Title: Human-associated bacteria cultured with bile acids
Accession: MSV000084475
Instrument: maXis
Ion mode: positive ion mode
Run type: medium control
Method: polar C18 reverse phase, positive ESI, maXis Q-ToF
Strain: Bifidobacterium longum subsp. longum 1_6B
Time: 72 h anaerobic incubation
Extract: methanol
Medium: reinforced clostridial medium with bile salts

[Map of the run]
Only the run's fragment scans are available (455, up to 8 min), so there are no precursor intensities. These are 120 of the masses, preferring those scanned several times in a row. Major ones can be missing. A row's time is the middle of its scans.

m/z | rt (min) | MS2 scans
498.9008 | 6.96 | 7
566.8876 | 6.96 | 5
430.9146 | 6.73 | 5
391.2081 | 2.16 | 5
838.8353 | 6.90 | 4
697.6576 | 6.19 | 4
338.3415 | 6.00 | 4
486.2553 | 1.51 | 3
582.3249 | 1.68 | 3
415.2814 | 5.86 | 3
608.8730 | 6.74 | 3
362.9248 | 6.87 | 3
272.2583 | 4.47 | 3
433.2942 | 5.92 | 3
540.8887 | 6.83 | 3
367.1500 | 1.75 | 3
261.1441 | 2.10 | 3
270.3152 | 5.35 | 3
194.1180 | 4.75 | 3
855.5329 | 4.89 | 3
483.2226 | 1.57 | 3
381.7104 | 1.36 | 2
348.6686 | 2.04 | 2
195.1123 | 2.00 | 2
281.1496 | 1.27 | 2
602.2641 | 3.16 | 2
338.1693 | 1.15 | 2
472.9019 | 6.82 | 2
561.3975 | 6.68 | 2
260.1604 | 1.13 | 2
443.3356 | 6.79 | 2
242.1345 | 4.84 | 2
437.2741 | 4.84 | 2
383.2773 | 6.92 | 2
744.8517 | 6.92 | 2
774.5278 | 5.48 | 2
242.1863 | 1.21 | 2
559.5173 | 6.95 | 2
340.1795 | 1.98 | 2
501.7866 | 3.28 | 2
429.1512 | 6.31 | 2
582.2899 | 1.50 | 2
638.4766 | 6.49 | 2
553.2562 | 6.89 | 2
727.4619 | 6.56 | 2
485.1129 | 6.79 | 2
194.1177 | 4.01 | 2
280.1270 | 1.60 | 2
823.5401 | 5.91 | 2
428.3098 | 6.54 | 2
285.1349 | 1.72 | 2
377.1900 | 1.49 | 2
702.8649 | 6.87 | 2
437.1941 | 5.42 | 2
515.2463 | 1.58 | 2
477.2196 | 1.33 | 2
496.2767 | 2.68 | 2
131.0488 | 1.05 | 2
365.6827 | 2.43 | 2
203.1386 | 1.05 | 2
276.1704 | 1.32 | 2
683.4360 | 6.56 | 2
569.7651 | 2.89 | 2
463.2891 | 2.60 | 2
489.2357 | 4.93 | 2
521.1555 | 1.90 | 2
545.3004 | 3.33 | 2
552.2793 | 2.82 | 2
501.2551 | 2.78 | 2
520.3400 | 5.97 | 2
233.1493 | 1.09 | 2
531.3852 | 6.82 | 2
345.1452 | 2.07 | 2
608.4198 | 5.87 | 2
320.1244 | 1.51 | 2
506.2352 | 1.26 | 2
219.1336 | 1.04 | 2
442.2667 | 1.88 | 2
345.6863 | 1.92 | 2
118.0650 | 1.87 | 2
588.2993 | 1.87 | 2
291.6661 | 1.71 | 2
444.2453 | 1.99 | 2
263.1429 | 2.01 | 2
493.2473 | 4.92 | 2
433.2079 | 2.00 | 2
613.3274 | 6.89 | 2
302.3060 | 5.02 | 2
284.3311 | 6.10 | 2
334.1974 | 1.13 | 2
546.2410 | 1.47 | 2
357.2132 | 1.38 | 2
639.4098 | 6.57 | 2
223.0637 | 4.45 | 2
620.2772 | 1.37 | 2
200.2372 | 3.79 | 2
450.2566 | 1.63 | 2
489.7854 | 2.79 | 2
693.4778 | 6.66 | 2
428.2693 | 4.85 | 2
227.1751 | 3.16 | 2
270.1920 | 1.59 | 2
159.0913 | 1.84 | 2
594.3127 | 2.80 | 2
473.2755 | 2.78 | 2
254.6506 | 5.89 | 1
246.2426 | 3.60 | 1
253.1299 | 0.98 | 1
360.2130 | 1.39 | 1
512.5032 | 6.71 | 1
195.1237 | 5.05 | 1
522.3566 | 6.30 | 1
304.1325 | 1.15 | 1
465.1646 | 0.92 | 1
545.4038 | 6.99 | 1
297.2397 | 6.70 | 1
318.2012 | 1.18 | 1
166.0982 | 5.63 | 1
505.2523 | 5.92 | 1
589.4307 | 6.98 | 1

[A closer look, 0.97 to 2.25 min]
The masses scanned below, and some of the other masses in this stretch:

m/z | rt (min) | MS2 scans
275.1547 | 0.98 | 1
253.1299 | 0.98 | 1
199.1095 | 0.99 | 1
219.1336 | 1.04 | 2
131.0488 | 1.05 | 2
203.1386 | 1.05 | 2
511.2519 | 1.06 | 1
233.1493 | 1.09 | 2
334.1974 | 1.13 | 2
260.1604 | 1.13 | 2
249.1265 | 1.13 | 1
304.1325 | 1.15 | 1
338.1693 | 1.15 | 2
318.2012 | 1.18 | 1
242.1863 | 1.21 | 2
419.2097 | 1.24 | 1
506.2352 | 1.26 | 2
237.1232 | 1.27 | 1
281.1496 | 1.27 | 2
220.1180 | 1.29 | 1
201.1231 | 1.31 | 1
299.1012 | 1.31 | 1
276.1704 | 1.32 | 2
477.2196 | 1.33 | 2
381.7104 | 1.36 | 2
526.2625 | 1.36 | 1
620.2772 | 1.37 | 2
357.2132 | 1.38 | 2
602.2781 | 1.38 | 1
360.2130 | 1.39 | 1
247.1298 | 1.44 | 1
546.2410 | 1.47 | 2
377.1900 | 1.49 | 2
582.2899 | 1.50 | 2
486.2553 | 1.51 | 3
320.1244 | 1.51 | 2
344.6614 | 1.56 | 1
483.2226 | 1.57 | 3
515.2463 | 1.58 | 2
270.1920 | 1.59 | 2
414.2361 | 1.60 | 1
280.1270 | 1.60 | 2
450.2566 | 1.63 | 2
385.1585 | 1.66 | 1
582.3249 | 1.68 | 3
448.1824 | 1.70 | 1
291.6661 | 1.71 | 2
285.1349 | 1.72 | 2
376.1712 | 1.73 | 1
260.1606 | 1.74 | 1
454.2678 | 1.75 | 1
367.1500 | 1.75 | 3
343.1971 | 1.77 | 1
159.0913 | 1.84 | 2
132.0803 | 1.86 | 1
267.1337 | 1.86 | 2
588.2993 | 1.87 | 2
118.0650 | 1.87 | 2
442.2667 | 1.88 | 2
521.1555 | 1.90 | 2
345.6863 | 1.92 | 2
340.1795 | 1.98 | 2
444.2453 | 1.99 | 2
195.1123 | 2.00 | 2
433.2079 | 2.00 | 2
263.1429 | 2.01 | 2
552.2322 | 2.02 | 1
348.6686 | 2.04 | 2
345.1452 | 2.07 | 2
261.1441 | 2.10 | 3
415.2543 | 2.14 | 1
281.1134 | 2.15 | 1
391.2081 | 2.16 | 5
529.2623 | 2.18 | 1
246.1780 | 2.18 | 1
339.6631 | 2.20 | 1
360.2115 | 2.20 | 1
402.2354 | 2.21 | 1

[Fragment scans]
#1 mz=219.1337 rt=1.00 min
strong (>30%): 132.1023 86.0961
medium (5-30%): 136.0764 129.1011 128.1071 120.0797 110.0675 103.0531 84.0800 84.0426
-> Ion C9H19N2O4+, likely [M+H]+ of C9H18N2O4; structure open. Likely class: Carboxylic acids and derivatives.
Assigned peaks: 84.0800 C5H10N+ (loss of C4H9NO4); 86.0961 C5H12N+ (loss of C4H7NO4); 128.1071 C7H14NO+ (loss of C2H5NO3); 132.1023 C6H14NO2+ (loss of C3H5NO2); 136.0764 C8H10NO+

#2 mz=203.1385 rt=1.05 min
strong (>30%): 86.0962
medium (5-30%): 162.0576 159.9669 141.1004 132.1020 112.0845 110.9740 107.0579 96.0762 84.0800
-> Ion C9H19N2O3+, likely [M+H]+ of C9H18N2O3; structure open.
Assigned peaks: 84.0800 C5H10N+ (loss of C4H9NO3); 86.0962 C5H12N+ (loss of C4H7NO3); 132.1020 C6H14NO2+ (loss of C3H5NO)
Candidates for C9H18N2O3 [M+H]+, with the chance of each: Ala-Ile, CCC(C)C(NC(=O)C(C)N)C(=O)O (0.22); Leu-ala, CC(C)CC(N)C(=O)NC(C)C(=O)O (0.03); something else (0.75)

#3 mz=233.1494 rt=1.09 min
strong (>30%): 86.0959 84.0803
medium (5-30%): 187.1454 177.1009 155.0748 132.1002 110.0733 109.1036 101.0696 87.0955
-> Ion C10H21N2O4+, likely [M+H]+ of C10H20N2O4; structure open.
Assigned peaks: 84.0803 C5H10N+ (loss of C5H11NO4); 86.0959 C5H12N+ (loss of C5H9NO4)

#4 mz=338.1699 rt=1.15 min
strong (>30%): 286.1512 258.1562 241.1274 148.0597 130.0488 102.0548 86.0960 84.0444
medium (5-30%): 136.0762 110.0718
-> Best ion formula, uncertain: C16H24N3O5+. The call may need more than this one scan.
Assigned peaks: 84.0444 C4H6NO+; 86.0960 C5H12N+; 102.0548 C4H8NO2+; 110.0718 C5H8N3+; 136.0762 C8H10NO+; 148.0597 C5H10NO4+ (loss of C11H14N2O); 286.1512 C13H22N2O5+•

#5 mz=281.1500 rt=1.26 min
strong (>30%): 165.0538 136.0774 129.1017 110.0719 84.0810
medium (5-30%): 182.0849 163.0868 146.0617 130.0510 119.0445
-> Ion formula C14H21N2O4+; adduct and structure open. This scan alone may not settle the call.

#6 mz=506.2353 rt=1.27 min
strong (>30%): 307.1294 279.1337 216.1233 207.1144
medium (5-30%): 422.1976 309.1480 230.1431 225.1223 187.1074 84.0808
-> Ion C21H36N3O11+, likely [M+H]+ of C21H35N3O11; structure open.
Assigned peaks: 84.0808 C5H10N+; 187.1074 C8H15N2O3+; 216.1233 C10H18NO4+; 225.1223 C11H17N2O3+; 279.1337 C14H19N2O4+; 309.1480 C20H21O3+
Candidates for C21H35N3O11 [M+H]+, with the chance of each: CC(C)C(NCC(=O)C(O)C(O)C(O)CO)C(=O)NC(CCC(=O)O)C(=O)N1CCCC1C(=O)O (in silico) (0.13); something else (0.87)

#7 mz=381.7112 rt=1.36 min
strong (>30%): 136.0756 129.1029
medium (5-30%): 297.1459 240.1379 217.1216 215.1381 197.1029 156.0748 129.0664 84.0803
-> Low-mass fragments fit 129.1029 C6H13N2O+, 84.0803 C5H10N+. Commonly read as 84.0803 (lysine or pipecolate immonium), though other structures fit.

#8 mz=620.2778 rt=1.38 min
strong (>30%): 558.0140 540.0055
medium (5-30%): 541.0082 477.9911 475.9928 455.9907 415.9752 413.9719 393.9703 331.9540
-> Best ion formula, uncertain: C25H42N5O13+. This scan alone may not settle the call. Much of the strong signal is not assigned to this ion.

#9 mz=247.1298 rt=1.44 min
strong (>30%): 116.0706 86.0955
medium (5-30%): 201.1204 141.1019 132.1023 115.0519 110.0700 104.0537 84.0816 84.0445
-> Ion C10H19N2O5+, likely [M+H]+ of C10H18N2O5; structure open.
Assigned peaks: 84.0445 C4H6NO+ (loss of C6H13NO4); 84.0816 C5H10N+ (loss of C5H9NO5); 86.0955 C5H12N+ (loss of C5H7NO5); 116.0706 C5H10NO2+ (loss of C5H9NO3); 132.1023 C6H14NO2+ (loss of C4H5NO3); 141.1019 C7H13N2O+ (loss of C3H6O4)
Candidates for C10H18N2O5 [M+H]+, with the chance of each: aspartylleucine, CC(C)CC(NC(=O)C(N)CC(=O)O)C(=O)O (0.15); Asp-Ile, CCC(C)C(NC(=O)C(N)CC(=O)O)C(=O)O (0.05); Leu-Asp, CC(C)CC(N)C(=O)NC(CC(=O)O)C(=O)O (0.05); something else (0.75)

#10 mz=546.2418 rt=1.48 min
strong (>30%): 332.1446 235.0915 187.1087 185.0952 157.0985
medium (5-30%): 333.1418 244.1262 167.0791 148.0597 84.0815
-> Best ion formula, uncertain: C22H36N5O11+.
Assigned peaks: 84.0815 C5H10N+; 148.0597 C5H10NO4+; 185.0952 C13H13O+; 187.1087 C8H15N2O3+; 235.0915 C8H15N2O6+; 244.1262 C5H18N5O6+; 332.1446 C13H22N3O7+

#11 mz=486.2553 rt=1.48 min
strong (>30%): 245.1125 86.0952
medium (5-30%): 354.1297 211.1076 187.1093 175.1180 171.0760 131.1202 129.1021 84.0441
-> Best ion formula, uncertain: C21H36N5O8+. This scan alone may not settle the call.
Assigned peaks: 84.0441 C4H6NO+; 129.1021 C6H13N2O+; 171.0760 C7H11N2O3+; 175.1180 C6H15N4O2+; 187.1093 C11H13N3+•; 211.1076 C10H15N2O3+; 245.1125 C10H17N2O5+; 354.1297 C15H20N3O7+ (loss of C6H16N2O)

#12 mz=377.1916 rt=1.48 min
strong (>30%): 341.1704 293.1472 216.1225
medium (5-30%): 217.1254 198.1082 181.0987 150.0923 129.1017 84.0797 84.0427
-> Best ion formula, uncertain: C16H29N2O8+.
Assigned peaks: 129.1017 C6H13N2O+; 216.1225 C10H18NO4+ (loss of C6H11NO4); 341.1704 C16H25N2O6+ (loss of 2 H2O)
Candidates for C16H28N2O8 [M+H]+, with the chance of each: O=C(O)CCN(CCCCN(CCC(=O)O)CCC(=O)O)CCC(=O)O (0.38); CCOC(=O)CN(CCN(CC(=O)OCC)CC(=O)OCC)CC(=O)O (0.08); CCC(=O)OCCN(CCC(=O)O)CCN(CCC(=O)O)CCC(=O)O (0.04); something else (0.50)

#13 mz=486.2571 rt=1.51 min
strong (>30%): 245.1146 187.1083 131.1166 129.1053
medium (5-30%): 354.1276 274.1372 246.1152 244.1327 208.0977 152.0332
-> Best ion formula, uncertain: C21H36N5O8+. This scan alone may not settle the call.
Assigned peaks: 187.1083 C8H15N2O3+; 208.0977 C11H14NO3+; 244.1327 C15H18NO2+; 245.1146 C10H17N2O5+; 274.1372 C6H20N5O7+; 354.1276 C15H20N3O7+ (loss of C6H16N2O)

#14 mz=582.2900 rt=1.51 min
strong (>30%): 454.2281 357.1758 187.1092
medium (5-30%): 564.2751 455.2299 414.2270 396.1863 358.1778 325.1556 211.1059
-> Ion C25H40N7O9+, likely [M+H]+ of C25H39N7O9; structure open. This scan alone may not settle the call.
Assigned peaks: 325.1556 C19H21N2O3+; 357.1758 C15H25N4O6+; 396.1863 C17H26N5O6+ (loss of C8H14N2O3); 564.2751 C25H38N7O8+ (loss of H2O)
Candidates for C25H39N7O9 [M+H]+, with the chance of each: CC(N)C(=O)NCC(=O)N1CCCC1C(=O)N1CC(O)CC1C(=O)NCC(=O)N1CCCC1C(=O)NC(C)C(=O)O (in silico) (0.10); something else (0.90)

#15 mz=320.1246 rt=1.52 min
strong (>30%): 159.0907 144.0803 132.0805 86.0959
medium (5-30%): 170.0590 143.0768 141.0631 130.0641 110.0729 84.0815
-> [M+H]+ of C15H17N3O5; probably Tryptophyl-Aspartate, NC(Cc1c[nH]c2ccccc12)C(=O)NC(CC(=O)O)C(=O)O or a near isomer. Likely class: Carboxylic acids and derivatives.
Assigned peaks: 84.0815 C5H10N+; 86.0959 C5H12N+; 132.0805 C9H10N+ (loss of C6H8N2O5); 144.0803 C10H10N+ (loss of C5H8N2O5); 159.0907 C10H11N2+ (loss of C5H7NO5); 170.0590 C11H8NO+ (loss of C4H10N2O4)

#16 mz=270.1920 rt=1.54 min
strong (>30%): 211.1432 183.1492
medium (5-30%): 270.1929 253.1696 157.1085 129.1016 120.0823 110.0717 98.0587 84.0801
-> Best ion formula, uncertain: C12H24N5O2+.
Assigned peaks: 84.0801 C5H10N+ (loss of C7H14N4O2); 110.0717 C5H8N3+ (loss of C7H16N2O2); 129.1016 C6H13N2O+ (loss of C6H11N3O); 157.1085 C6H13N4O+ (loss of C6H11NO); 183.1492 C10H19N2O+ (loss of C2H5N3O); 211.1432 C11H19N2O2+ (loss of CH5N3); 270.1929 precursor
Candidates for C12H23N5O2 [M+H]+, with the chance of each: cyclo(L-Leu-Arg), CC(C)CC1NC(=O)C(CCCNC(=N)N)NC1=O (0.38); CCC(C)C1NC(=O)C(CCCNC(=N)N)NC1=O (in silico) (0.04); something else (0.58)

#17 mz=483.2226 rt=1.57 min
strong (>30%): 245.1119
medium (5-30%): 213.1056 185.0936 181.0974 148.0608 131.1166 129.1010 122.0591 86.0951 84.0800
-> Low-mass fragments fit 84.0800 C5H10N+.

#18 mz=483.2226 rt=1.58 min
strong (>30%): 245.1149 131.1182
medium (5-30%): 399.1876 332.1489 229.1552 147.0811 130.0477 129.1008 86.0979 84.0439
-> Low-mass fragments fit 131.1182 C6H15N2O+, 84.0439 C4H6NO+. Commonly read as 84.0439 (glutamate or glutamine fragment), though other structures fit.

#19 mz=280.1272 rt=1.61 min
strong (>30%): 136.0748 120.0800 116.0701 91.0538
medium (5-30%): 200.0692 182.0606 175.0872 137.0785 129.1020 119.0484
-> Low-mass fragments fit 120.0800 C8H10N+, 116.0701 C5H10NO2+, 91.0538 C7H7+. Commonly read as 120.0800 (phenylalanine immonium), 91.0538 (benzyl or tropylium), though other structures fit.

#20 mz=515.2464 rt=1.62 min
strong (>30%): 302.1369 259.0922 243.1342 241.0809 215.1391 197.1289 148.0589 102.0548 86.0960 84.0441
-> Best ion formula, uncertain: C21H35N6O9+.
Assigned peaks: 84.0441 C4H6NO+; 86.0960 C5H12N+; 102.0548 C4H8NO2+; 197.1289 C10H17N2O2+; 215.1391 C10H19N2O3+; 241.0809 C10H13N2O5+

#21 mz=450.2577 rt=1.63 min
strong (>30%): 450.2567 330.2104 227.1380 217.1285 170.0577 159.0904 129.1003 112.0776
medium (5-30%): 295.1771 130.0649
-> Low-mass fragments fit 130.0649 C9H8N+. Commonly read as 130.0649 (indole methylene), though other structures fit.

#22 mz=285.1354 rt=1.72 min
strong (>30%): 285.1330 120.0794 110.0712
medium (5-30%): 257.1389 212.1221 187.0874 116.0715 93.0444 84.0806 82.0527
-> Best ion formula, uncertain: C15H17N4O2+.
Assigned peaks: 84.0806 C5H10N+; 93.0444 C5H5N2+ (loss of C10H12N2O2); 110.0712 C5H8N3+ (loss of C10H9NO2); 116.0715 C5H10NO2+ (loss of C10H7N3); 187.0874 C11H11N2O+ (loss of C4H6N2O); 257.1389 C14H17N4O+ (loss of CO); 285.1330 precursor
Candidates for C15H16N4O2 [M+H]+, with the chance of each: CYCLO(-HIS-PHE), O=C1NC(Cc2cnc[nH]2)C(=O)NC1Cc1ccccc1 (0.38); something else (0.62)

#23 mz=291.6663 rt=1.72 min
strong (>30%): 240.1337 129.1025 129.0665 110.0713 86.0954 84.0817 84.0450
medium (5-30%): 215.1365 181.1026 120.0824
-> Low-mass fragments fit 84.0817 C5H10N+, 84.0450 C4H6NO+. Commonly read as 84.0817 (lysine or pipecolate immonium), 84.0450 (glutamate or glutamine fragment), though other structures fit.

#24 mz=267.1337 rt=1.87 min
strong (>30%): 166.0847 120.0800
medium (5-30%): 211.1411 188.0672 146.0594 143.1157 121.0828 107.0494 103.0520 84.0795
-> Ion C13H19N2O4+, likely [M+H]+ of C13H18N2O4; structure open. Likely class: Carboxylic acids and derivatives.
Assigned peaks: 107.0494 C7H7O+ (loss of C6H12N2O3); 120.0800 C8H10N+ (loss of C5H9NO4); 146.0594 C9H8NO+ (loss of C4H11NO3)
Candidates for C13H18N2O4 [M+H]+, with the chance of each: H-Thr-Phe-OH, CC(O)C(N)C(=O)NC(Cc1ccccc1)C(=O)O (0.14); 2-(2-hydroxypropylcarbamoylamino)-3-phenylpropanoic acid, CC(O)CNC(=O)NC(Cc1ccccc1)C(=O)O (0.03); something else (0.83)

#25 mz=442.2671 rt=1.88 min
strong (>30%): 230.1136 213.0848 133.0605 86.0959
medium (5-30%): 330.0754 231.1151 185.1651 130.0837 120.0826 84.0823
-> Best ion formula, uncertain: C20H36N5O6+.
Assigned peaks: 86.0959 C5H12N+; 133.0605 C4H9N2O3+; 185.1651 C10H21N2O+; 213.0848 C7H11N5O3+•; 230.1136 C9H16N3O4+

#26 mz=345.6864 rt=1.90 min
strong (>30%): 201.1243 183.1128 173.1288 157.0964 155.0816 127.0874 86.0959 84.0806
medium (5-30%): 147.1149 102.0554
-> Low-mass fragments fit 127.0874 C6H11N2O+, 102.0554 C4H8NO2+, 86.0959 C5H12N+, 84.0806 C5H10N+. Commonly read as 86.0959 (leucine or isoleucine immonium), 84.0806 (lysine or pipecolate immonium), though other structures fit.

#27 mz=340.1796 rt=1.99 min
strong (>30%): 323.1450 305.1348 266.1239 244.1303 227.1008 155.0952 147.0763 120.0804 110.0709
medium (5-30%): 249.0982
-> Low-mass fragments fit 120.0804 C8H10N+, 110.0709 C5H8N3+. Commonly read as 120.0804 (phenylalanine immonium), 110.0709 (histidine immonium), though other structures fit.

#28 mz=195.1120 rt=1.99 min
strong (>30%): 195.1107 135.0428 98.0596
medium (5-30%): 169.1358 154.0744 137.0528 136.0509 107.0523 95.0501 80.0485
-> Ion formula C10H15N2O2+; adduct and structure open. This scan alone may not settle the call.
Assigned peaks: 80.0485 C5H6N+ (loss of C5H9NO2); 95.0501 C6H7O+ (loss of C4H8N2O); 98.0596 C5H8NO+ (loss of C5H7NO); 195.1107 precursor

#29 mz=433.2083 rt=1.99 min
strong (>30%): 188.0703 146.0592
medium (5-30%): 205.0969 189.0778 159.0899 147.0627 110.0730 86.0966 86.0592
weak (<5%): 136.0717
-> Ion C21H29N4O6+, likely [M+H]+ of C21H28N4O6; structure open. This scan alone may not settle the call.
Assigned peaks: 86.0592 C4H8NO+; 86.0966 C5H12N+; 136.0717 C3H10N3O3+; 146.0592 C9H8NO+; 188.0703 C11H10NO2+; 189.0778 C9H9N4O+; 205.0969 C11H13N2O2+

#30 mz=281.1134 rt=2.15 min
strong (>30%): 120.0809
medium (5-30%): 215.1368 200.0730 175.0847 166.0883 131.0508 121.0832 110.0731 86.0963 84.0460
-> [M+H]+ of C13H16N2O5; a weak lead is Asp-Phe, NC(CC(=O)O)C(=O)NC(Cc1ccccc1)C(=O)O or something close to it.
Assigned peaks: 86.0963 C5H12N+ (loss of C8H5NO5); 120.0809 C8H10N+ (loss of C5H7NO5)

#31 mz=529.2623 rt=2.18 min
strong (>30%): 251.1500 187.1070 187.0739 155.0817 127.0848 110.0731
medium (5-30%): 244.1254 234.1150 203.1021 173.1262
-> Best ion formula, uncertain: C22H37N6O9+. The call may need more than this one scan.
Assigned peaks: 155.0817 C7H11N2O2+; 187.0739 C10H9N3O+•; 187.1070 C8H15N2O3+; 203.1021 C8H15N2O4+; 234.1150 C16H14N2+•; 244.1254 C5H18N5O6+

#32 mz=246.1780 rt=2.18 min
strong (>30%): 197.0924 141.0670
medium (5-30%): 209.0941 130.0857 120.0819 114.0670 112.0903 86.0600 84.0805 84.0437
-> Not annotated.

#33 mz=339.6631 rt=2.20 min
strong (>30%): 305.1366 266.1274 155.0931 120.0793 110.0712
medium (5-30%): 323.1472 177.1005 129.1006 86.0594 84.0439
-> Low-mass fragments fit 86.0594 C4H8NO+, 84.0439 C4H6NO+. Commonly read as 84.0439 (glutamate or glutamine fragment), though other structures fit.

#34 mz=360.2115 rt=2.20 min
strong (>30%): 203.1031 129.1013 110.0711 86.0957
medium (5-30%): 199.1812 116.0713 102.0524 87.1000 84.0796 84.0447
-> Low-mass fragments fit 116.0713 C5H10NO2+, 110.0711 C5H8N3+, 86.0957 C5H12N+, 84.0447 C4H6NO+. Commonly read as 110.0711 (histidine immonium), 86.0957 (leucine or isoleucine immonium), 84.0447 (glutamate or glutamine fragment), though other structures fit.

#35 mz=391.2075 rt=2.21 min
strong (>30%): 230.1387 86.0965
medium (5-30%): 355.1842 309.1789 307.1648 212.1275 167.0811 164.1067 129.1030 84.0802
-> Ion C17H31N2O8+, likely [M+H]+ of C17H30N2O8; structure open. This scan alone may not settle the call.
Assigned peaks: 84.0802 C5H10N+; 86.0965 C5H12N+; 129.1030 C6H13N2O+; 164.1067 C10H14NO+; 167.0811 C8H11N2O2+; 212.1275 C11H18NO3+ (loss of C6H13NO5); 230.1387 C11H20NO4+ (loss of C6H11NO4); 307.1648 C16H23N2O4+; 355.1842 C17H27N2O6+ (loss of 2 H2O)
Candidates for C17H30N2O8 [M+H]+, with the chance of each: CC(C)CC(NCC(=O)C(O)C(O)C(O)CO)C(=O)N1CCCC1C(=O)O (in silico) (0.16); something else (0.84)

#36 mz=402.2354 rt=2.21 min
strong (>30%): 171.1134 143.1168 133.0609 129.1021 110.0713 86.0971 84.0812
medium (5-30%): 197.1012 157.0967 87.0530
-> Ion C17H32N5O6+, likely [M+H]+ of C17H31N5O6; structure open.
Assigned peaks: 84.0812 C5H10N+; 86.0971 C5H12N+; 110.0713 C5H8N3+; 129.1021 C6H13N2O+; 133.0609 C4H9N2O3+; 157.0967 C7H13N2O2+; 171.1134 C8H15N2O2+; 197.1012 C7H17O6+

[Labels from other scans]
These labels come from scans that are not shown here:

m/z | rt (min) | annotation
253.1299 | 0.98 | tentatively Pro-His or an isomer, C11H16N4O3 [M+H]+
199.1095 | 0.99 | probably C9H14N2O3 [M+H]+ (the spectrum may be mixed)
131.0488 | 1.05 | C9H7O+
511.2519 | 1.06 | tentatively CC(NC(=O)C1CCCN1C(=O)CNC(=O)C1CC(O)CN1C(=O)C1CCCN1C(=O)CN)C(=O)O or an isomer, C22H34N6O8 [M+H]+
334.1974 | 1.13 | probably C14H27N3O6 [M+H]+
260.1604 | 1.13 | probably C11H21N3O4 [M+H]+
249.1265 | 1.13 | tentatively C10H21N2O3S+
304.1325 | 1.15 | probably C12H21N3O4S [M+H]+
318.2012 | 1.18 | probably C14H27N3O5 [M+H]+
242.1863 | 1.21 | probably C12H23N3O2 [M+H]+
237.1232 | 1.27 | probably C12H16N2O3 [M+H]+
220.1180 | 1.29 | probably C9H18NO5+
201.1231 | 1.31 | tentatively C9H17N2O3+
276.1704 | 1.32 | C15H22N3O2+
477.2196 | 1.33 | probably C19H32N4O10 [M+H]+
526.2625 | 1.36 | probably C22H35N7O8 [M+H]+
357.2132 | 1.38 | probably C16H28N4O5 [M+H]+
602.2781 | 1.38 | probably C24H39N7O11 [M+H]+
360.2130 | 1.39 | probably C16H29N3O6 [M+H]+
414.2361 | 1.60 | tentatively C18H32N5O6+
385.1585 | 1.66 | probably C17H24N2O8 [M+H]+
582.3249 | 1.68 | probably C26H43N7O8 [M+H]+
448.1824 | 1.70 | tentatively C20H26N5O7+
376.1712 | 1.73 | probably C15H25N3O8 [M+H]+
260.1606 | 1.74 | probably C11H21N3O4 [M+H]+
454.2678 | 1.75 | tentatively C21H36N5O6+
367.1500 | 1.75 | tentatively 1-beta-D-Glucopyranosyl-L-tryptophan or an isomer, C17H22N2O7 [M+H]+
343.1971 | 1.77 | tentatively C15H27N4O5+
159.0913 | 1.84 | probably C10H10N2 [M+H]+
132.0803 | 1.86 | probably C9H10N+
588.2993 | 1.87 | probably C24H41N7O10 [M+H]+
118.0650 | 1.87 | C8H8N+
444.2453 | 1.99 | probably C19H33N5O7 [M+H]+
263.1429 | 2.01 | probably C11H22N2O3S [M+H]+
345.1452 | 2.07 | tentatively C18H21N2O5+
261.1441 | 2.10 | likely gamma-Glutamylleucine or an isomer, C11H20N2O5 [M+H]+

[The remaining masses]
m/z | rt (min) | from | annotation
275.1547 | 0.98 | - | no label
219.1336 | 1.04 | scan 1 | probably C9H18N2O4 [M+H]+
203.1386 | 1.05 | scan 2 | probably C9H18N2O3 [M+H]+
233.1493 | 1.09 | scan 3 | probably C10H20N2O4 [M+H]+
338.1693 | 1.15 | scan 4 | tentatively C16H24N3O5+
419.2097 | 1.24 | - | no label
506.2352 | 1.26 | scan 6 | probably C21H35N3O11 [M+H]+
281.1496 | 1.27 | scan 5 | probably C14H21N2O4+
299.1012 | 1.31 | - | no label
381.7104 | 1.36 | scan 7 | no label
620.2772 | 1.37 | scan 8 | tentatively C25H42N5O13+ (the spectrum may be mixed)
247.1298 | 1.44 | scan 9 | probably C10H18N2O5 [M+H]+
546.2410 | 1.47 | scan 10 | tentatively C22H36N5O11+
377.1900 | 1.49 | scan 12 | tentatively C16H29N2O8+
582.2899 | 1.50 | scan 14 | probably C25H39N7O9 [M+H]+
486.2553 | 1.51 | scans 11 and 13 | tentatively C21H36N5O8+
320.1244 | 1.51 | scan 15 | likely Tryptophyl-Aspartate or an isomer, C15H17N3O5 [M+H]+
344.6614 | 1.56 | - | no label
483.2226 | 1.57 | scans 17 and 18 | no label
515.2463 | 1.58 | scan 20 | tentatively C21H35N6O9+
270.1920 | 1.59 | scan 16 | tentatively C12H24N5O2+
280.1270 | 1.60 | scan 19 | no label
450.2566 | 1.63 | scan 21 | no label
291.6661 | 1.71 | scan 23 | no label
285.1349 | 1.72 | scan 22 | tentatively C15H17N4O2+
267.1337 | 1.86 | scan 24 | probably C13H18N2O4 [M+H]+
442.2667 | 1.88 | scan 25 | tentatively C20H36N5O6+
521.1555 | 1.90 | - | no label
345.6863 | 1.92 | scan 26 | no label
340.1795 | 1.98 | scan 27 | no label
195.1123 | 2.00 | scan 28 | probably C10H15N2O2+
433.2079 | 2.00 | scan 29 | probably C21H28N4O6 [M+H]+
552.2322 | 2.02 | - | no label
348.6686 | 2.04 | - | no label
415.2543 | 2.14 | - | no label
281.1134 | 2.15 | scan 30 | tentatively Asp-Phe or an isomer, C13H16N2O5 [M+H]+
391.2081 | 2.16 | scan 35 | probably C17H30N2O8 [M+H]+
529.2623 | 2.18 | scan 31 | tentatively C22H37N6O9+
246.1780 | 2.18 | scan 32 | no label
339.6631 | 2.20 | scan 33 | no label
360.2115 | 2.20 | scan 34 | no label
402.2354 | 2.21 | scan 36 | probably C17H31N5O6 [M+H]+